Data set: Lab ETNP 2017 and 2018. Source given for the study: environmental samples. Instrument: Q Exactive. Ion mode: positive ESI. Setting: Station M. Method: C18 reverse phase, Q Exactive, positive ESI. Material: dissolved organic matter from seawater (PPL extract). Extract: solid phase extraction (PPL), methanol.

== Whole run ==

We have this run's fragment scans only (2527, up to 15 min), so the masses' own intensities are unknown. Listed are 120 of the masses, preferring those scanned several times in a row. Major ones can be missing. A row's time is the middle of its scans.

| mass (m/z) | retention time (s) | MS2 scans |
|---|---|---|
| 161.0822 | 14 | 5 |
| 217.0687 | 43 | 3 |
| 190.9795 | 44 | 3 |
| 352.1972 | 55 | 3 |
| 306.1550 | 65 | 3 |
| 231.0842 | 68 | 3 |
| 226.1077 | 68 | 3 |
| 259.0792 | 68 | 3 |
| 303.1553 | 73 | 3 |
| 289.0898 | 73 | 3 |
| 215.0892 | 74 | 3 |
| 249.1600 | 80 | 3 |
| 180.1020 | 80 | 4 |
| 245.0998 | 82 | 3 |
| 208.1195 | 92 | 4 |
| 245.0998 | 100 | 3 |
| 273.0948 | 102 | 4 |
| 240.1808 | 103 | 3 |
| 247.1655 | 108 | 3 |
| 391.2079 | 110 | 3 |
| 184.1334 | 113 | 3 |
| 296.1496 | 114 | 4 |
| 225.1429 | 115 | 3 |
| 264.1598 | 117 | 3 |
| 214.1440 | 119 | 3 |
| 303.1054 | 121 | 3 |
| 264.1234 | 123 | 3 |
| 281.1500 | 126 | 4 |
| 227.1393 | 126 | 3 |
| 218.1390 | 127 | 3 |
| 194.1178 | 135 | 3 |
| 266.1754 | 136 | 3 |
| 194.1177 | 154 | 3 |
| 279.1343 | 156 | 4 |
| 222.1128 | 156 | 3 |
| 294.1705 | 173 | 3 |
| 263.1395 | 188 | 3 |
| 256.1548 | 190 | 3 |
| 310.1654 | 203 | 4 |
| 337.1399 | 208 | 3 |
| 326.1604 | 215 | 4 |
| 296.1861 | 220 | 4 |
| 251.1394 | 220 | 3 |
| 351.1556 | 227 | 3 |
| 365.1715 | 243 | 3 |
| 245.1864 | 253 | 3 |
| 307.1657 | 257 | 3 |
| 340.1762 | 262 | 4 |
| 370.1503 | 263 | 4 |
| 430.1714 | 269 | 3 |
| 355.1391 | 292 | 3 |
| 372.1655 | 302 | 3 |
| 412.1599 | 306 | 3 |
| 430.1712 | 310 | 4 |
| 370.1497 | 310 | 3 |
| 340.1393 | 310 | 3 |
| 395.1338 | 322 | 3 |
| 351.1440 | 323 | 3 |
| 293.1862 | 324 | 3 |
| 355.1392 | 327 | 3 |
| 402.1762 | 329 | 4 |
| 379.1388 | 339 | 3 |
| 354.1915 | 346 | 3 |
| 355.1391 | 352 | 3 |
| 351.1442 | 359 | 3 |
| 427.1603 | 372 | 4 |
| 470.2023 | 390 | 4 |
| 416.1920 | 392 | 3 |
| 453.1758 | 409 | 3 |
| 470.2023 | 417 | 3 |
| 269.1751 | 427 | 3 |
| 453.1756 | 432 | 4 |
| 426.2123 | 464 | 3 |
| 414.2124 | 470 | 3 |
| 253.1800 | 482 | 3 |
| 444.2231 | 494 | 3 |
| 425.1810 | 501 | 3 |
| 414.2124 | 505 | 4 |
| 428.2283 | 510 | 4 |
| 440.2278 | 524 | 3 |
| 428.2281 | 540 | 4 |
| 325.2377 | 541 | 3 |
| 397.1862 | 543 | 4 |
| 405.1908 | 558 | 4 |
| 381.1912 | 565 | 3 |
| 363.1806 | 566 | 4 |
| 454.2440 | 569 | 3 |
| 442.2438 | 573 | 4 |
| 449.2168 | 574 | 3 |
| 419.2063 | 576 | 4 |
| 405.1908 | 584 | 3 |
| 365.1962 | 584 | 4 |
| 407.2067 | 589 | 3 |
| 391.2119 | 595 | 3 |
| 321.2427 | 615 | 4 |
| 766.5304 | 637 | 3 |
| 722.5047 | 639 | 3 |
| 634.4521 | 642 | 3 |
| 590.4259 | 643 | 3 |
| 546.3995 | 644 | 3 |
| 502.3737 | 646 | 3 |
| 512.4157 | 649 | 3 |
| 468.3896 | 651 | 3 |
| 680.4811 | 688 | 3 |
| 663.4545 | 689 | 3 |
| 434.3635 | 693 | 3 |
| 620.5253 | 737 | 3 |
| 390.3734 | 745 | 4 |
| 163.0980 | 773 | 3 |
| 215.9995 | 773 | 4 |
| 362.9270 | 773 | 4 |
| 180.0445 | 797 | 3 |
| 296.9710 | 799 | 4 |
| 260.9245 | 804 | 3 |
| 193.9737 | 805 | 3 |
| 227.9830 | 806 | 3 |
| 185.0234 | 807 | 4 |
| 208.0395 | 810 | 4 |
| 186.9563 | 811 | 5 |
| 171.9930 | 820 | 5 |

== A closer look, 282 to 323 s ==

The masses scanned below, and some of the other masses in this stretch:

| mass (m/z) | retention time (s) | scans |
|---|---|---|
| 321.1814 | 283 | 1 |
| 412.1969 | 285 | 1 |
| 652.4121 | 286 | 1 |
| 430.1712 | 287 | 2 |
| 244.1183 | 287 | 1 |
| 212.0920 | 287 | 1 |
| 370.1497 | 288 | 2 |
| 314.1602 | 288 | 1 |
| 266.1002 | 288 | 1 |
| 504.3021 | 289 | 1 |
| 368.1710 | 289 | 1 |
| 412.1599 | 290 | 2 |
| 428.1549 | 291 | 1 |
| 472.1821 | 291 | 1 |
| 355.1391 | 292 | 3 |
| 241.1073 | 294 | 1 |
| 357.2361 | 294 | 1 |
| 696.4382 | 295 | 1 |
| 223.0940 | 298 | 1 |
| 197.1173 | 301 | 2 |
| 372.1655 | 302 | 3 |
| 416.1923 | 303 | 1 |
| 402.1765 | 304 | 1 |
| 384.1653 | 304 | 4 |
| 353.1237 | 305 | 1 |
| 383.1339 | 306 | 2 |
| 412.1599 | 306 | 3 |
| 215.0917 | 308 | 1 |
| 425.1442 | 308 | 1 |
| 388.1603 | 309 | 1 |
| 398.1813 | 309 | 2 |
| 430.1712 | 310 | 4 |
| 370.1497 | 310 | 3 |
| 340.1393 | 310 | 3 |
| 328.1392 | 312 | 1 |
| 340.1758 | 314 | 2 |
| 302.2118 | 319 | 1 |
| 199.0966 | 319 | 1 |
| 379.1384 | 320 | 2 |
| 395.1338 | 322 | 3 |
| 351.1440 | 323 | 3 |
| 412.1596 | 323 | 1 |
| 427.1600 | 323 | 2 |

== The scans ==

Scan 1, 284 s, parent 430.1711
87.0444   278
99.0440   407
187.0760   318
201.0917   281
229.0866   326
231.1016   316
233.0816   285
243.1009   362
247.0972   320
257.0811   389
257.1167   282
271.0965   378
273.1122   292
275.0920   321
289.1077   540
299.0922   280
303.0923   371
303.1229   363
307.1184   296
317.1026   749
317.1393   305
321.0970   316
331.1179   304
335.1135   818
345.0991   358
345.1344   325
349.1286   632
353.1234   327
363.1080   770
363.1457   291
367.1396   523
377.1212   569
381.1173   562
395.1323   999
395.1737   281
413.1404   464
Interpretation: C19H28NO10+; most likely C19H24O10 as [M+NH4]+. No structure assigned.
Peak formulas, by exact mass:
m/z 381.1173 C18H21O9+
m/z 367.1396 C18H23O8+ loss of CH5NO2
m/z 363.1080 C18H19O8+
m/z 353.1234 C17H21O8+ loss of C2H7NO2
m/z 349.1286 C18H21O7+
m/z 335.1135 C17H19O7+
m/z 331.1179 C18H19O6+
m/z 321.0970 C16H17O7+
m/z 317.1393 C18H21O5+
m/z 317.1026 C17H17O6+
m/z 307.1184 C16H19O6+
m/z 303.1229 C17H19O5+
m/z 299.0922 C17H15O5+
m/z 289.1077 C16H17O5+
m/z 273.1122 C16H17O4+
m/z 271.0965 C16H15O4+
m/z 257.1167 C16H17O3+
m/z 247.0972 C14H15O4+
m/z 233.0816 C13H13O4+
m/z 231.1016 C14H15O3+
m/z 229.0866 C14H13O3+
m/z 201.0917 C13H13O2+
m/z 187.0760 C12H11O2+
m/z 99.0440 C5H7O2+
m/z 87.0444 C4H7O2+

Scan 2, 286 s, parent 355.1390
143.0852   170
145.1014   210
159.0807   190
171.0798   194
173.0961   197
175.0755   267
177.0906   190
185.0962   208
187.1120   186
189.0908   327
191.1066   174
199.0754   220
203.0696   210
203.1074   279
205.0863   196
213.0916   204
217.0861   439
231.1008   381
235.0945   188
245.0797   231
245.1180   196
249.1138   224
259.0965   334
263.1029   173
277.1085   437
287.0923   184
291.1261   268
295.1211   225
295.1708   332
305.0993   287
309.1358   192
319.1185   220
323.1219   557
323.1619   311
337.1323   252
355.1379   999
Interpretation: C17H23O8+; most likely C17H22O8 as [M+H]+. No structure assigned.
Peak formulas, by exact mass:
m/z 355.1379 precursor
m/z 319.1185 C17H19O6+ loss of 2 H2O
m/z 287.0923 C16H15O5+
m/z 259.0965 C15H15O4+
m/z 245.1180 C15H17O3+
m/z 217.0861 C13H13O3+
m/z 213.0916 C14H13O2+
m/z 205.0863 C12H13O3+
m/z 203.1074 C13H15O2+
m/z 203.0696 C12H11O3+
m/z 191.1066 C12H15O2+
m/z 189.0908 C12H13O2+
m/z 187.1120 C13H15O+
m/z 185.0962 C13H13O+
m/z 177.0906 C11H13O2+
m/z 175.0755 C11H11O2+
m/z 173.0961 C12H13O+
m/z 171.0798 C12H11O+
m/z 159.0807 C11H11O+
m/z 145.1014 C11H13+
m/z 143.0852 C11H11+

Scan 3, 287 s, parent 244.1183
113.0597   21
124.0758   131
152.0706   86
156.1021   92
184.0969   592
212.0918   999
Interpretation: Ion formula C11H18NO5+; adduct and structure open.
Peak formulas, by exact mass:
m/z 212.0918 C10H14NO4+ loss of CH4O
m/z 184.0969 C9H14NO3+ loss of C2H4O2
m/z 156.1021 C8H14NO2+ loss of C3H4O3
m/z 152.0706 C8H10NO2+ loss of C3H8O3
m/z 124.0758 C7H10NO+

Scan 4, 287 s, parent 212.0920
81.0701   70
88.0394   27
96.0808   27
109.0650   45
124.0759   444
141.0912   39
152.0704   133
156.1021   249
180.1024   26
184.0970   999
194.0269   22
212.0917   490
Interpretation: Ion formula C10H14NO4+; adduct and structure open.
Peak formulas, by exact mass:
m/z 212.0917 precursor
m/z 184.0970 C9H14NO3+ loss of CO
m/z 156.1021 C8H14NO2+ loss of C2O2
m/z 152.0704 C8H10NO2+ loss of C2H4O2
m/z 124.0759 C7H10NO+ loss of C3H4O3
m/z 109.0650 C7H9O+
m/z 81.0701 C6H9+

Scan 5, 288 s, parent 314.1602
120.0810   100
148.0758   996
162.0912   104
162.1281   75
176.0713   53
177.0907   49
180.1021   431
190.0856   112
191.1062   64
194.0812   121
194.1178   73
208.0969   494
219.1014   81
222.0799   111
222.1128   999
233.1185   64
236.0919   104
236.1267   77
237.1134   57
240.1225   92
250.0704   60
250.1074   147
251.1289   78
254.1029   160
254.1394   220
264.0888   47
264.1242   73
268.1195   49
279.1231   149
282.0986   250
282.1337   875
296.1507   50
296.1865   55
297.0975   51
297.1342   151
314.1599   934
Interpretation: Ion formula C15H24NO6+; adduct and structure open.
Peak formulas, by exact mass:
m/z 314.1599 precursor
m/z 297.1342 C15H21O6+ loss of NH3
m/z 282.1337 C14H20NO5+ loss of CH4O
m/z 279.1231 C15H19O5+ loss of H2O + NH3
m/z 264.1242 C14H18NO4+
m/z 254.1394 C13H20NO4+ loss of C2H4O2
m/z 254.1029 C12H16NO5+ loss of C3H8O
m/z 251.1289 C14H19O4+ loss of CH5NO2
m/z 250.1074 C13H16NO4+
m/z 240.1225 C12H18NO4+ loss of C3H6O2
m/z 237.1134 C13H17O4+ loss of C2H7NO2
m/z 236.0919 C12H14NO4+
m/z 222.1128 C12H16NO3+ loss of C3H8O3
m/z 219.1014 C13H15O3+
m/z 208.0969 C11H14NO3+
m/z 194.1178 C11H16NO2+
m/z 194.0812 C10H12NO3+
m/z 191.1062 C12H15O2+
m/z 180.1021 C10H14NO2+
m/z 177.0907 C11H13O2+
m/z 162.1281 C11H16N+
m/z 162.0912 C10H12NO+
m/z 148.0758 C9H10NO+
m/z 120.0810 C8H10N+

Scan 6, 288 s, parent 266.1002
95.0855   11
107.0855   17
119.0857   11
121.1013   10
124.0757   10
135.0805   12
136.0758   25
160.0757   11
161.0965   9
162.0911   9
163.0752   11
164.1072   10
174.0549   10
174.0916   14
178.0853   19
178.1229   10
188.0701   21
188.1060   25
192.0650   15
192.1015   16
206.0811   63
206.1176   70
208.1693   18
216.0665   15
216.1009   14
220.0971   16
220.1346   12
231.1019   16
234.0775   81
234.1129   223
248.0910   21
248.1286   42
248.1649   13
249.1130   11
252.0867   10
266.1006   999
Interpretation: Ion formula C11H17NNaO5+; adduct and structure open. Another ion of the same compound would help confirm this.

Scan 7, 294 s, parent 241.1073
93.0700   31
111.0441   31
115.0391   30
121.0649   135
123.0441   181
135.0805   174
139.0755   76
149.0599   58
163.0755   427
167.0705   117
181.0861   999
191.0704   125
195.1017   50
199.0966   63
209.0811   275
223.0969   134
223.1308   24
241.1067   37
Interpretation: Ion formula C12H17O5+; adduct and structure open.
Peak formulas, by exact mass:
m/z 241.1067 precursor
m/z 223.0969 C12H15O4+ loss of H2O
m/z 209.0811 C11H13O4+ loss of CH4O
m/z 199.0966 C10H15O4+ loss of C2H2O
m/z 195.1017 C11H15O3+ loss of CH2O2
m/z 191.0704 C11H11O3+
m/z 181.0861 C10H13O3+ loss of C2H4O2
m/z 167.0705 C9H11O3+ loss of C3H6O2
m/z 163.0755 C10H11O2+ loss of C2H6O3
m/z 149.0599 C9H9O2+ loss of C3H8O3
m/z 139.0755 C8H11O2+
m/z 135.0805 C9H11O+
m/z 123.0441 C7H7O2+
m/z 121.0649 C8H9O+

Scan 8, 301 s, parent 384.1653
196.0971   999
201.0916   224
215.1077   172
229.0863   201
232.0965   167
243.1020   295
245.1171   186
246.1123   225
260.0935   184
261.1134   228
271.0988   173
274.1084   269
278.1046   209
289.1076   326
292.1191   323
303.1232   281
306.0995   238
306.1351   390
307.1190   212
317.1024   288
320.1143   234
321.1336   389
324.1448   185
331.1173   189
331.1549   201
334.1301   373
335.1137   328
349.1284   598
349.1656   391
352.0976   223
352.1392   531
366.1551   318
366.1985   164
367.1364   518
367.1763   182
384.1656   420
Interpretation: Ion formula C18H26NO8+; adduct and structure open.
Peak formulas, by exact mass:
m/z 384.1656 precursor
m/z 366.1551 C18H24NO7+ loss of H2O
m/z 352.1392 C17H22NO7+ loss of CH4O
m/z 349.1284 C18H21O7+ loss of H2O + NH3
m/z 335.1137 C17H19O7+
m/z 331.1173 C18H19O6+ loss of 2 H2O + NH3
m/z 324.1448 C16H22NO6+ loss of C2H4O2
m/z 321.1336 C17H21O6+ loss of CH5NO2
m/z 317.1024 C17H17O6+
m/z 303.1232 C17H19O5+
m/z 292.1191 C15H18NO5+ loss of C3H8O3
m/z 289.1076 C16H17O5+
m/z 274.1084 C15H16NO4+
m/z 261.1134 C15H17O4+
m/z 246.1123 C14H16NO3+
m/z 245.1171 C15H17O3+
m/z 243.1020 C15H15O3+
m/z 232.0965 C13H14NO3+
m/z 215.1077 C14H15O2+
m/z 201.0916 C13H13O2+
m/z 196.0971 C10H14NO3+

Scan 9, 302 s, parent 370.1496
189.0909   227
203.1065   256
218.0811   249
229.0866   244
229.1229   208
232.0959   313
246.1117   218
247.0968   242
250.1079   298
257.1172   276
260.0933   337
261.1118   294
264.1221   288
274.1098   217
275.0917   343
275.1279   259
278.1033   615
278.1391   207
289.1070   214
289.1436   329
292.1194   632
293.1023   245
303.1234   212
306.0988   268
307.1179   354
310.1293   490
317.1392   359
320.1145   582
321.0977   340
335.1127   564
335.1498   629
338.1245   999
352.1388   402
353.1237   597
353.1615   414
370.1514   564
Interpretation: Ion formula C17H24NO8+; adduct and structure open.
Peak formulas, by exact mass:
m/z 370.1514 precursor
m/z 353.1237 C17H21O8+ loss of NH3
m/z 352.1388 C17H22NO7+ loss of H2O
m/z 338.1245 C16H20NO7+ loss of CH4O
m/z 335.1127 C17H19O7+ loss of H2O + NH3
m/z 321.0977 C16H17O7+
m/z 310.1293 C15H20NO6+ loss of C2H4O2
m/z 307.1179 C16H19O6+ loss of CH5NO2
m/z 293.1023 C15H17O6+ loss of C2H7NO2
m/z 289.1070 C16H17O5+
m/z 278.1391 C15H20NO4+ loss of C2H4O4
m/z 278.1033 C14H16NO5+ loss of C3H8O3
m/z 275.1279 C16H19O4+ loss of CH5NO4
m/z 275.0917 C15H15O5+
m/z 261.1118 C15H17O4+
m/z 257.1172 C16H17O3+
m/z 250.1079 C13H16NO4+
m/z 247.0968 C14H15O4+
m/z 229.1229 C15H17O2+
m/z 229.0866 C14H13O3+
m/z 218.0811 C12H12NO3+
m/z 203.1065 C13H15O2+
m/z 189.0909 C12H13O2+

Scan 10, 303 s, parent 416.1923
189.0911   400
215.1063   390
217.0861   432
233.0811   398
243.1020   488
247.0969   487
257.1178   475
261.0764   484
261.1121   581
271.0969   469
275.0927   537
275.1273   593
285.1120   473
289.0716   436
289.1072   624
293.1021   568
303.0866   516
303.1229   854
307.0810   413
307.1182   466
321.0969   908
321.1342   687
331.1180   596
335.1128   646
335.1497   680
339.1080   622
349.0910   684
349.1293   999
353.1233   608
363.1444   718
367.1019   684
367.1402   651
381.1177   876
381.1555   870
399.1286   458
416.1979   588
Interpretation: C19H30NO9+; most likely C19H26O9 as [M+NH4]+. No structure assigned.
Peak formulas, by exact mass:
m/z 381.1555 C19H25O8+ loss of H2O + NH3
m/z 367.1402 C18H23O8+
m/z 363.1444 C19H23O7+ loss of 2 H2O + NH3
m/z 353.1233 C17H21O8+
m/z 349.1293 C18H21O7+
m/z 339.1080 C16H19O8+
m/z 335.1497 C18H23O6+
m/z 335.1128 C17H19O7+
m/z 331.1180 C18H19O6+
m/z 321.1342 C17H21O6+
m/z 321.0969 C16H17O7+
m/z 307.1182 C16H19O6+
m/z 303.1229 C17H19O5+
m/z 303.0866 C16H15O6+
m/z 289.1072 C16H17O5+
m/z 285.1120 C17H17O4+
m/z 275.1273 C16H19O4+
m/z 271.0969 C16H15O4+
m/z 257.1178 C16H17O3+
m/z 217.0861 C13H13O3+
m/z 215.1063 C14H15O2+
m/z 189.0911 C12H13O2+

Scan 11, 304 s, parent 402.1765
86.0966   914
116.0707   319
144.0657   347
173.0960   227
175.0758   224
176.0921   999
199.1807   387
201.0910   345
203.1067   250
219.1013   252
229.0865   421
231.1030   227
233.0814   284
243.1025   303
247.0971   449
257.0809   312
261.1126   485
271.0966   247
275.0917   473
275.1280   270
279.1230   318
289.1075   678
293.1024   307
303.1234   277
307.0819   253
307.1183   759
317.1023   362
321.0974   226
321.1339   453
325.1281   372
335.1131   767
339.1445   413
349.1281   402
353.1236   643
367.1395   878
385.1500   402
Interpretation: Ion formula C18H28NO9+; adduct and structure open.
Peak formulas, by exact mass:
m/z 385.1500 C18H25O9+ loss of NH3
m/z 367.1395 C18H23O8+ loss of H2O + NH3
m/z 353.1236 C17H21O8+
m/z 349.1281 C18H21O7+ loss of 2 H2O + NH3
m/z 339.1445 C17H23O7+ loss of CH5NO2
m/z 335.1131 C17H19O7+
m/z 325.1281 C16H21O7+ loss of C2H7NO2
m/z 321.1339 C17H21O6+
m/z 321.0974 C16H17O7+
m/z 317.1023 C17H17O6+
m/z 307.1183 C16H19O6+
m/z 307.0819 C15H15O7+
m/z 303.1234 C17H19O5+
m/z 293.1024 C15H17O6+
m/z 289.1075 C16H17O5+
m/z 279.1230 C15H19O5+
m/z 275.1280 C16H19O4+
m/z 275.0917 C15H15O5+
m/z 271.0966 C16H15O4+
m/z 261.1126 C15H17O4+
m/z 257.0809 C15H13O4+
m/z 243.1025 C15H15O3+
m/z 219.1013 C13H15O3+
m/z 203.1067 C13H15O2+
m/z 201.0910 C13H13O2+
m/z 176.0921 C7H14NO4+
m/z 175.0758 C11H11O2+
m/z 173.0960 C12H13O+

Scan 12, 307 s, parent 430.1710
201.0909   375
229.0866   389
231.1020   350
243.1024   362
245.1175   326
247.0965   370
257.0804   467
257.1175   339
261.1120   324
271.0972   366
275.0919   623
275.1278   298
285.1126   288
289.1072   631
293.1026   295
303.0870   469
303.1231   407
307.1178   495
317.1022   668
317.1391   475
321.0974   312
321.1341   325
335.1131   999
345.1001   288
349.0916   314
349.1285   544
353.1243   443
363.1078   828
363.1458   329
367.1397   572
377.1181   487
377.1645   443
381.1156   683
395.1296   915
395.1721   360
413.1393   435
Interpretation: C19H28NO10+; most likely C19H24O10 as [M+NH4]+. No structure assigned.
Peak formulas, by exact mass:
m/z 367.1397 C18H23O8+ loss of CH5NO2
m/z 363.1078 C18H19O8+
m/z 353.1243 C17H21O8+ loss of C2H7NO2
m/z 349.1285 C18H21O7+
m/z 349.0916 C17H17O8+
m/z 335.1131 C17H19O7+
m/z 321.1341 C17H21O6+
m/z 321.0974 C16H17O7+
m/z 317.1391 C18H21O5+
m/z 317.1022 C17H17O6+
m/z 307.1178 C16H19O6+
m/z 303.1231 C17H19O5+
m/z 303.0870 C16H15O6+
m/z 293.1026 C15H17O6+
m/z 289.1072 C16H17O5+
m/z 285.1126 C17H17O4+
m/z 275.1278 C16H19O4+
m/z 271.0972 C16H15O4+
m/z 261.1120 C15H17O4+
m/z 257.1175 C16H17O3+
m/z 247.0965 C14H15O4+
m/z 245.1175 C15H17O3+
m/z 231.1020 C14H15O3+
m/z 229.0866 C14H13O3+
m/z 201.0909 C13H13O2+

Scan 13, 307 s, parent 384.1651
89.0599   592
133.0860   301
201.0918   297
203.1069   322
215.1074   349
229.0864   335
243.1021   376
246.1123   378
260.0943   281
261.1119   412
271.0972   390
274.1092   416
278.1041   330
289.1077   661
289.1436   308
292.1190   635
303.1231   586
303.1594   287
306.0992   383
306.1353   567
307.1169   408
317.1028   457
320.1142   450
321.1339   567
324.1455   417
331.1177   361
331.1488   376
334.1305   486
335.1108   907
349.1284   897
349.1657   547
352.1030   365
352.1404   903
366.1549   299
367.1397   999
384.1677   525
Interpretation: Ion formula C18H26NO8+; adduct and structure open.
Peak formulas, by exact mass:
m/z 384.1677 precursor
m/z 367.1397 C18H23O8+ loss of NH3
m/z 366.1549 C18H24NO7+ loss of H2O
m/z 352.1404 C17H22NO7+ loss of CH4O
m/z 349.1284 C18H21O7+ loss of H2O + NH3
m/z 331.1177 C18H19O6+ loss of 2 H2O + NH3
m/z 324.1455 C16H22NO6+ loss of C2H4O2
m/z 321.1339 C17H21O6+ loss of CH5NO2
m/z 320.1142 C16H18NO6+
m/z 317.1028 C17H17O6+
m/z 303.1231 C17H19O5+
m/z 292.1190 C15H18NO5+ loss of C3H8O3
m/z 289.1436 C17H21O4+ loss of CH5NO4
m/z 289.1077 C16H17O5+
m/z 271.0972 C16H15O4+
m/z 261.1119 C15H17O4+
m/z 246.1123 C14H16NO3+
m/z 243.1021 C15H15O3+
m/z 215.1074 C14H15O2+
m/z 203.1069 C13H15O2+
m/z 201.0918 C13H13O2+
m/z 133.0860 C6H13O3+
m/z 89.0599 C4H9O2+

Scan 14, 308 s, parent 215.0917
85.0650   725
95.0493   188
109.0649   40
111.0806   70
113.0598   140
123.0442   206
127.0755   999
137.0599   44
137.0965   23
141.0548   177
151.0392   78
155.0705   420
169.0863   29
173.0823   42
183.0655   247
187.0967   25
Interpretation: Ion formula C10H15O5+; adduct and structure open.
Peak formulas, by exact mass:
m/z 183.0655 C9H11O4+ loss of CH4O
m/z 155.0705 C8H11O3+ loss of C2H4O2
m/z 151.0392 C8H7O3+
m/z 141.0548 C7H9O3+ loss of C3H6O2
m/z 137.0599 C8H9O2+ loss of C2H6O3
m/z 127.0755 C7H11O2+ loss of C3H4O3
m/z 123.0442 C7H7O2+ loss of C3H8O3
m/z 113.0598 C6H9O2+
m/z 111.0806 C7H11O+
m/z 109.0649 C7H9O+
m/z 95.0493 C6H7O+
m/z 85.0650 C5H9O+

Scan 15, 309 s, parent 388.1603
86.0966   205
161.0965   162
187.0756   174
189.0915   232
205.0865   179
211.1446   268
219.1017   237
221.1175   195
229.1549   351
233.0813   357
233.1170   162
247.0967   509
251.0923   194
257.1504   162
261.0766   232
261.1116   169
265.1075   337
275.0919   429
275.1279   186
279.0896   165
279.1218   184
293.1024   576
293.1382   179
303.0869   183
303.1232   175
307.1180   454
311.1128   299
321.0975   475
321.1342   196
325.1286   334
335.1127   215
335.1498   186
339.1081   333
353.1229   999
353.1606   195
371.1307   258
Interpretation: Ion formula C17H26NO9+; adduct and structure open.
Peak formulas, by exact mass:
m/z 353.1229 C17H21O8+ loss of H2O + NH3
m/z 339.1081 C16H19O8+
m/z 335.1127 C17H19O7+ loss of 2 H2O + NH3
m/z 325.1286 C16H21O7+ loss of CH5NO2
m/z 321.0975 C16H17O7+
m/z 311.1128 C15H19O7+ loss of C2H7NO2
m/z 307.1180 C16H19O6+
m/z 303.0869 C16H15O6+
m/z 293.1382 C16H21O5+ loss of CH5NO4
m/z 293.1024 C15H17O6+
m/z 275.1279 C16H19O4+
m/z 275.0919 C15H15O5+
m/z 265.1075 C14H17O5+
m/z 261.1116 C15H17O4+
m/z 261.0766 C14H13O5+
m/z 251.0923 C13H15O5+
m/z 247.0967 C14H15O4+
m/z 233.1170 C14H17O3+
m/z 221.1175 C13H17O3+
m/z 219.1017 C13H15O3+
m/z 205.0865 C12H13O3+
m/z 189.0915 C12H13O2+
m/z 187.0756 C12H11O2+
m/z 161.0965 C11H13O+

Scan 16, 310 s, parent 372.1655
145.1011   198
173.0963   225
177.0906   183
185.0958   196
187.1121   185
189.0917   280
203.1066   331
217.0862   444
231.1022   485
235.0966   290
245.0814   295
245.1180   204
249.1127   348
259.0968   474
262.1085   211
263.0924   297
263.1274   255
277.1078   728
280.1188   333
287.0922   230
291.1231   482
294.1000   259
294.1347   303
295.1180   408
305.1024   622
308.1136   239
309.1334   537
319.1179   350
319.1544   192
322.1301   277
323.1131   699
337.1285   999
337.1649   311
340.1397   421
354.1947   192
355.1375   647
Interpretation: Ion formula C17H26NO8+; adduct and structure open.
Peak formulas, by exact mass:
m/z 340.1397 C16H22NO7+ loss of CH4O
m/z 337.1285 C17H21O7+ loss of H2O + NH3
m/z 323.1131 C16H19O7+
m/z 319.1179 C17H19O6+ loss of 2 H2O + NH3
m/z 309.1334 C16H21O6+ loss of CH5NO2
m/z 308.1136 C15H18NO6+
m/z 305.1024 C16H17O6+
m/z 295.1180 C15H19O6+ loss of C2H7NO2
m/z 294.1347 C15H20NO5+ loss of C2H6O3
m/z 291.1231 C16H19O5+
m/z 287.0922 C16H15O5+
m/z 280.1188 C14H18NO5+ loss of C3H8O3
m/z 277.1078 C15H17O5+
m/z 263.1274 C15H19O4+
m/z 263.0924 C14H15O5+
m/z 262.1085 C14H16NO4+
m/z 259.0968 C15H15O4+
m/z 249.1127 C14H17O4+
m/z 245.1180 C15H17O3+
m/z 245.0814 C14H13O4+
m/z 235.0966 C13H15O4+
m/z 231.1022 C14H15O3+
m/z 203.1066 C13H15O2+
m/z 189.0917 C12H13O2+
m/z 187.1121 C13H15O+
m/z 185.0958 C13H13O+
m/z 177.0906 C11H13O2+
m/z 173.0963 C12H13O+
m/z 145.1011 C11H13+

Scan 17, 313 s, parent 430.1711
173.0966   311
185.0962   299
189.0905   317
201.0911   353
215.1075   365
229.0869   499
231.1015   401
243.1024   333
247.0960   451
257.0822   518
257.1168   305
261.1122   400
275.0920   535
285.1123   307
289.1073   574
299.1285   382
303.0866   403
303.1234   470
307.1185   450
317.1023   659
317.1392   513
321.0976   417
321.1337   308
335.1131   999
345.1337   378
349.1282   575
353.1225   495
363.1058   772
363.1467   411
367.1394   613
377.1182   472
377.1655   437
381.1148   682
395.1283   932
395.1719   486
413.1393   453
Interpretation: C19H28NO10+; most likely C19H24O10 as [M+NH4]+. No structure assigned.
Peak formulas, by exact mass:
m/z 367.1394 C18H23O8+ loss of CH5NO2
m/z 353.1225 C17H21O8+ loss of C2H7NO2
m/z 349.1282 C18H21O7+
m/z 335.1131 C17H19O7+
m/z 321.1337 C17H21O6+
m/z 321.0976 C16H17O7+
m/z 317.1392 C18H21O5+
m/z 317.1023 C17H17O6+
m/z 307.1185 C16H19O6+
m/z 303.1234 C17H19O5+
m/z 303.0866 C16H15O6+
m/z 299.1285 C18H19O4+
m/z 289.1073 C16H17O5+
m/z 285.1123 C17H17O4+
m/z 261.1122 C15H17O4+
m/z 257.1168 C16H17O3+
m/z 247.0960 C14H15O4+
m/z 231.1015 C14H15O3+
m/z 229.0869 C14H13O3+
m/z 215.1075 C14H15O2+
m/z 201.0911 C13H13O2+
m/z 189.0905 C12H13O2+
m/z 185.0962 C13H13O+
m/z 173.0966 C12H13O+

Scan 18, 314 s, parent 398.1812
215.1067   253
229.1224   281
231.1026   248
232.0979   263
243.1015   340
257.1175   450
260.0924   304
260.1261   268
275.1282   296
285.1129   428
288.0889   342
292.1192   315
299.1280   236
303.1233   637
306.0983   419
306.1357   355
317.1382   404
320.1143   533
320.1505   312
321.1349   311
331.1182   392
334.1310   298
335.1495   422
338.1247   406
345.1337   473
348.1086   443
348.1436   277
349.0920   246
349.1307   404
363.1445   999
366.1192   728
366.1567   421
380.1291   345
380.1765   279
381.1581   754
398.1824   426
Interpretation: Ion formula C19H28NO8+; adduct and structure open.

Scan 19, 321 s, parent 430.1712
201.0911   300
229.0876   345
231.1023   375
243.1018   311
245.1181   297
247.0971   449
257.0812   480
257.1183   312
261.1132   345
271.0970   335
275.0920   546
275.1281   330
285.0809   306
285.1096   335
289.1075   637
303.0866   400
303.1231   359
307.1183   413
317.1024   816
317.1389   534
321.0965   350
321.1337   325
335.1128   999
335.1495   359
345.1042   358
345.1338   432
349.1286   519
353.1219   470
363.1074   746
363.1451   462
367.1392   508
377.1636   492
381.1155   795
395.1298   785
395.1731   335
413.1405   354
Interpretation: C19H28NO10+; most likely C19H24O10 as [M+NH4]+. No structure assigned.
Peak formulas, by exact mass:
m/z 367.1392 C18H23O8+ loss of CH5NO2
m/z 363.1074 C18H19O8+
m/z 349.1286 C18H21O7+
m/z 335.1495 C18H23O6+ loss of CH5NO4
m/z 335.1128 C17H19O7+
m/z 321.1337 C17H21O6+
m/z 321.0965 C16H17O7+
m/z 317.1389 C18H21O5+
m/z 317.1024 C17H17O6+
m/z 307.1183 C16H19O6+
m/z 303.1231 C17H19O5+
m/z 303.0866 C16H15O6+
m/z 289.1075 C16H17O5+
m/z 275.1281 C16H19O4+
m/z 271.0970 C16H15O4+
m/z 261.1132 C15H17O4+
m/z 257.1183 C16H17O3+
m/z 247.0971 C14H15O4+
m/z 245.1181 C15H17O3+
m/z 231.1023 C14H15O3+
m/z 201.0911 C13H13O2+

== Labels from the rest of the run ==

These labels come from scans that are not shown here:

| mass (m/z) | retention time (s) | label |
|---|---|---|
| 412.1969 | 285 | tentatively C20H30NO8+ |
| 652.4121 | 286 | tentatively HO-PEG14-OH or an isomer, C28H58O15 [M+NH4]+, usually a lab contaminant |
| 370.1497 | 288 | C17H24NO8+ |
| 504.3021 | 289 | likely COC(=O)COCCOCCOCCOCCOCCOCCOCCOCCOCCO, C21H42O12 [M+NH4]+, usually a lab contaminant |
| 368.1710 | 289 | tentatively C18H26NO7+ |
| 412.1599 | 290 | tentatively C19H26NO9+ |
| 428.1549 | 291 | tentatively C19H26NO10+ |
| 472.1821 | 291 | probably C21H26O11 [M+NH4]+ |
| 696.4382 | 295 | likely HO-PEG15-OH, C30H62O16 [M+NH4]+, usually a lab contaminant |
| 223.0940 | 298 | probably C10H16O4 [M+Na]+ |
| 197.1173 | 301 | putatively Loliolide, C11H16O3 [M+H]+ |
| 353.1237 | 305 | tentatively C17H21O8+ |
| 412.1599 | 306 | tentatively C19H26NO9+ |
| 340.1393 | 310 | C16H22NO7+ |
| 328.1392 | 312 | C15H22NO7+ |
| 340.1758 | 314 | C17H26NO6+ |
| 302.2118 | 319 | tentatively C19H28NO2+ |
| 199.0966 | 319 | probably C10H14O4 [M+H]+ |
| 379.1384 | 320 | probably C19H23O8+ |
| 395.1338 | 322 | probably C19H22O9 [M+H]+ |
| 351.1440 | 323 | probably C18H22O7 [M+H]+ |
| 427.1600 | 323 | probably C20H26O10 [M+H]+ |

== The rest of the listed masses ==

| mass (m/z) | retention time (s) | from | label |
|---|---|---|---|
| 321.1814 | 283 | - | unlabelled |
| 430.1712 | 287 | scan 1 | probably C19H24O10 [M+NH4]+ |
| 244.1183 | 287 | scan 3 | C11H18NO5+ |
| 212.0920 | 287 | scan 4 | C10H14NO4+ |
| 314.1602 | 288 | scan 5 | C15H24NO6+ |
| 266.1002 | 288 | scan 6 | probably C11H17NNaO5+ |
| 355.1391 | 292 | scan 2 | probably C17H22O8 [M+H]+ |
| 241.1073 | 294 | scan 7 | C12H17O5+ |
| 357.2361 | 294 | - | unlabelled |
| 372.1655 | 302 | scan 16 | C17H26NO8+ |
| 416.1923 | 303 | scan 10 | probably C19H26O9 [M+NH4]+ |
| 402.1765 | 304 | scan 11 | C18H28NO9+ |
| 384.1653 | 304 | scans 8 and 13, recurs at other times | C18H26NO8+ (perhaps background, or a peak's tail) |
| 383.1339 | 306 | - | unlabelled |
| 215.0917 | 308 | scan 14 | C10H15O5+ |
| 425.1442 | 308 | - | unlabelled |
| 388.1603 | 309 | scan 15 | C17H26NO9+ |
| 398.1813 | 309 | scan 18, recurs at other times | probably C19H28NO8+ (perhaps background, or a peak's tail) |
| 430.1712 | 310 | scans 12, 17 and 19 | probably C19H24O10 [M+NH4]+ |
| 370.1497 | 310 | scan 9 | C17H24NO8+ |
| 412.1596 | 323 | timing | probably [M+NH4]+ of the molecule that gives 395.1338 (C19H22O9) |

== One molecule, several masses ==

- At 322 s, 2 masses probably come from one molecule, C19H22O9: 395.1338 [M+H]+ and 412.1596 [M+NH4]+.